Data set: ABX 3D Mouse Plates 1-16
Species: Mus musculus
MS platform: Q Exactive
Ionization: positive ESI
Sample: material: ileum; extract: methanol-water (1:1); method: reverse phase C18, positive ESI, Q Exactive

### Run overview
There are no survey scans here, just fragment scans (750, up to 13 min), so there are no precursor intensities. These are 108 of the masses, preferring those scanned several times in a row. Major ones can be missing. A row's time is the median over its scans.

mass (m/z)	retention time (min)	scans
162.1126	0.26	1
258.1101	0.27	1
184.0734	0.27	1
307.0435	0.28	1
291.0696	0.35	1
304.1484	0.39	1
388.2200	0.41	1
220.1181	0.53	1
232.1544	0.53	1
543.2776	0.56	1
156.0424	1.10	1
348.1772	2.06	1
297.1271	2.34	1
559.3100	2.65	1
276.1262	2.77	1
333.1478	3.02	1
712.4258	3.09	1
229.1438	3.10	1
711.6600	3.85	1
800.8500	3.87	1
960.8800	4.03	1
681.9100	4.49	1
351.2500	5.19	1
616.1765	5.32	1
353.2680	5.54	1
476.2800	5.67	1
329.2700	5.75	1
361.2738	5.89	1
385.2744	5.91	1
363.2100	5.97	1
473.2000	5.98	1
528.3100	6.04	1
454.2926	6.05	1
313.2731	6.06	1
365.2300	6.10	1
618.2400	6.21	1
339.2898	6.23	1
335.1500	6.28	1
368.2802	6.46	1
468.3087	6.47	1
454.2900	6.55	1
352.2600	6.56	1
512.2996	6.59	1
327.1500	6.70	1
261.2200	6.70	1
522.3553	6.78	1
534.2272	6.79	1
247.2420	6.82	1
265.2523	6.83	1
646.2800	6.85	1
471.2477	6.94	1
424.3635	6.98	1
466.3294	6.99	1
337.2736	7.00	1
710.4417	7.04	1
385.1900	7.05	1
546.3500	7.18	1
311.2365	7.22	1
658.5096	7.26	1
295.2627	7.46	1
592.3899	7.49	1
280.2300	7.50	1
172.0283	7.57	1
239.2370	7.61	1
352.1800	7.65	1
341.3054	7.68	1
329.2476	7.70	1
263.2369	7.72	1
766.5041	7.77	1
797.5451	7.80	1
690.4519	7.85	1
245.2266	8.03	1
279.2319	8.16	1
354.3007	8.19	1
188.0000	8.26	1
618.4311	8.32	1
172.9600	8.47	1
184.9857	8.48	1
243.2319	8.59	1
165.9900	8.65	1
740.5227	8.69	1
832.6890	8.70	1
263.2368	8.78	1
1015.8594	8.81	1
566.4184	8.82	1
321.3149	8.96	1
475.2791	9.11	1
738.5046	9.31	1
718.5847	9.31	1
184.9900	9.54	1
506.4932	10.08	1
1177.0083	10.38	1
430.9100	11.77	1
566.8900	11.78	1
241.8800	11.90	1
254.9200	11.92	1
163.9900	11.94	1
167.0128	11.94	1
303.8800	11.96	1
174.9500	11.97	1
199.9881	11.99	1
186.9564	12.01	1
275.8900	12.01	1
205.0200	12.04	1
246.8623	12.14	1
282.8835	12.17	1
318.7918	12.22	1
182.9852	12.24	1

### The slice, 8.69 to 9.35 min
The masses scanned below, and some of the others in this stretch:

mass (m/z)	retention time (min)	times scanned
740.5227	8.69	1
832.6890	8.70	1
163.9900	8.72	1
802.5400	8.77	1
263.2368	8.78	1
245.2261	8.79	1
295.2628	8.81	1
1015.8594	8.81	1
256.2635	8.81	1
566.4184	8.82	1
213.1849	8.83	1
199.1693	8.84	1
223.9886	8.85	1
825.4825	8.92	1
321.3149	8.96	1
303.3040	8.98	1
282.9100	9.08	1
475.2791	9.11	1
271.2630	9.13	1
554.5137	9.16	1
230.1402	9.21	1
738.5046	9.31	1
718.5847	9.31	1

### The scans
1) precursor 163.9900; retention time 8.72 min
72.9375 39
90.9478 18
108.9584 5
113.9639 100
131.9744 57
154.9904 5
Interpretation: Likely inorganic or metal-containing ion.

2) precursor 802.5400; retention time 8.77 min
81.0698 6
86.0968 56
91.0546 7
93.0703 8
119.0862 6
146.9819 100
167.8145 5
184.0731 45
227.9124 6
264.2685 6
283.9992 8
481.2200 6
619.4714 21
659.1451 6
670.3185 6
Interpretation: Composition C44H78NNaO8P+; not identified further.
Peaks:
- 264.2685 C18H34N+
- 146.9819 C2H5NaO4P+
- 119.0862 C9H11+
- 93.0703 C7H9+
- 91.0546 C7H7+
- 86.0968 C5H12N+
- 81.0698 C6H9+

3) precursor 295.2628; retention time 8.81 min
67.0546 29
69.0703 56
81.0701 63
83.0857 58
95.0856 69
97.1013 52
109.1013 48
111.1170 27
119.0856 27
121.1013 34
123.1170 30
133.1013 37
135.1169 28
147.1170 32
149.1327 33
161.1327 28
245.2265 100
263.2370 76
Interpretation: A weak lead: FA 18:1;O methyl ester, C19H36O3, [M+H-H2O]+.
Peaks:
- 263.2370 C18H31O+ (loss of CH4O)
- 245.2265 C18H29+
- 161.1327 C12H17+
- 149.1327 C11H17+
- 147.1170 C11H15+
- 135.1169 C10H15+
- 133.1013 C10H13+
- 123.1170 C9H15+
- 121.1013 C9H13+
- 119.0856 C9H11+
- 111.1170 C8H15+
- 109.1013 C8H13+
- 97.1013 C7H13+
- 95.0856 C7H11+
- 83.0857 C6H11+
- 81.0701 C6H9+
- 69.0703 C5H9+
- 67.0546 C5H7+

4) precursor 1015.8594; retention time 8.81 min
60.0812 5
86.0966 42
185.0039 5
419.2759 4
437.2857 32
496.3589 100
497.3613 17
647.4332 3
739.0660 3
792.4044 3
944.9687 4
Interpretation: Low-mass fragments fit 86.0966 C5H12N+, 60.0812 C3H10N+. Formula: undetermined. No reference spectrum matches.

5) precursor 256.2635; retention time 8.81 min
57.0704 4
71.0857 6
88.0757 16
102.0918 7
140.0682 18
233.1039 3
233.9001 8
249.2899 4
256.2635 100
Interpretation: Composition C16H34NO+; not identified further.

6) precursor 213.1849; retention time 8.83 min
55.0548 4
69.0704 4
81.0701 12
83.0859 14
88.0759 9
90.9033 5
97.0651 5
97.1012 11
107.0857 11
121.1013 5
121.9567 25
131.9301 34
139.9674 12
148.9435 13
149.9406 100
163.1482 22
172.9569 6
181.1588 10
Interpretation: Composition C13H25O2+; not identified further. Some main peaks are unassigned, so the spectrum may be mixed.

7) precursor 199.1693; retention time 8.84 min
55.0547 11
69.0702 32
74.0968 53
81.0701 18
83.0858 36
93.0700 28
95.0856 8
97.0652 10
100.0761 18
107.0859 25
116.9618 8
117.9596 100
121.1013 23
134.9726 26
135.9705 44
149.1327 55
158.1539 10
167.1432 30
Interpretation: C12H23O2+; most likely C12H22O2 as [M+H]+. No structure assigned.
Peaks:
- 167.1432 C11H19O+ (loss of CH4O)
- 149.1327 C11H17+
- 121.1013 C9H13+
- 107.0859 C8H11+
- 97.0652 C6H9O+
- 95.0856 C7H11+
- 93.0700 C7H9+
- 83.0858 C6H11+
- 81.0701 C6H9+
- 69.0702 C5H9+
- 55.0547 C4H7+

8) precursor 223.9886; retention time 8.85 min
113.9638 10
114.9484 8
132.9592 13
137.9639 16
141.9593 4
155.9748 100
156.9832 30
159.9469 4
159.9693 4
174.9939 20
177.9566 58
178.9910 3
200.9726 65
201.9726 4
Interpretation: Likely inorganic or metal-containing ion.

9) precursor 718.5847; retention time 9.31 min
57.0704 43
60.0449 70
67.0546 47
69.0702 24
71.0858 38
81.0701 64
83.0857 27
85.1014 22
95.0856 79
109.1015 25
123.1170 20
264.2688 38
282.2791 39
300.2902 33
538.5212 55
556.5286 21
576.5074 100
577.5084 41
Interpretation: Best ion formula, uncertain: C40H80NO9+. This scan alone may not settle the call.
Peaks:
- 556.5286 C34H70NO4+
- 538.5212 C34H68NO3+
- 300.2902 C18H38NO2+
- 282.2791 C18H36NO+
- 264.2688 C18H34N+
- 123.1170 C9H15+
- 109.1015 C8H13+
- 95.0856 C7H11+
- 85.1014 C6H13+
- 83.0857 C6H11+
- 81.0701 C6H9+
- 71.0858 C5H11+
- 69.0702 C5H9+
- 67.0546 C5H7+
- 60.0449 C2H6NO+
- 57.0704 C4H9+

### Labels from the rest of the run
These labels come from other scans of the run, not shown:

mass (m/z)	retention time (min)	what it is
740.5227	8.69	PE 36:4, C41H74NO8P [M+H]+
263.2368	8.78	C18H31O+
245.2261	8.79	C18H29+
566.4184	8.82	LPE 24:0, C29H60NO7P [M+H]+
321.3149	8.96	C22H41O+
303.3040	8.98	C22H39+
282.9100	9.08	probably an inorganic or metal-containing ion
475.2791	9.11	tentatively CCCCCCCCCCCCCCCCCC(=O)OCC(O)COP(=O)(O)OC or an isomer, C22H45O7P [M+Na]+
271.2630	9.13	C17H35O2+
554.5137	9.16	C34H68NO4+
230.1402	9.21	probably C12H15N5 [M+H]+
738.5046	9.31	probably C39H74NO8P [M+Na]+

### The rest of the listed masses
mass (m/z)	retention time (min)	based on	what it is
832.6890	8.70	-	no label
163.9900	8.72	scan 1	probably an inorganic or metal-containing ion
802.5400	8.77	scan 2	C44H78NNaO8P+
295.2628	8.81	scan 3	tentatively FA 18:1;O methyl ester, C19H36O3 [M+H-H2O]+
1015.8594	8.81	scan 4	no label
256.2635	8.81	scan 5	probably C16H34NO+
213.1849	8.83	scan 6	probably C13H25O2+ (the spectrum may be mixed)
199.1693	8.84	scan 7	probably C12H22O2 [M+H]+
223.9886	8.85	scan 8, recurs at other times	probably an inorganic or metal-containing ion (perhaps background, or a peak's tail)
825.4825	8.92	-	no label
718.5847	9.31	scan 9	tentatively C40H80NO9+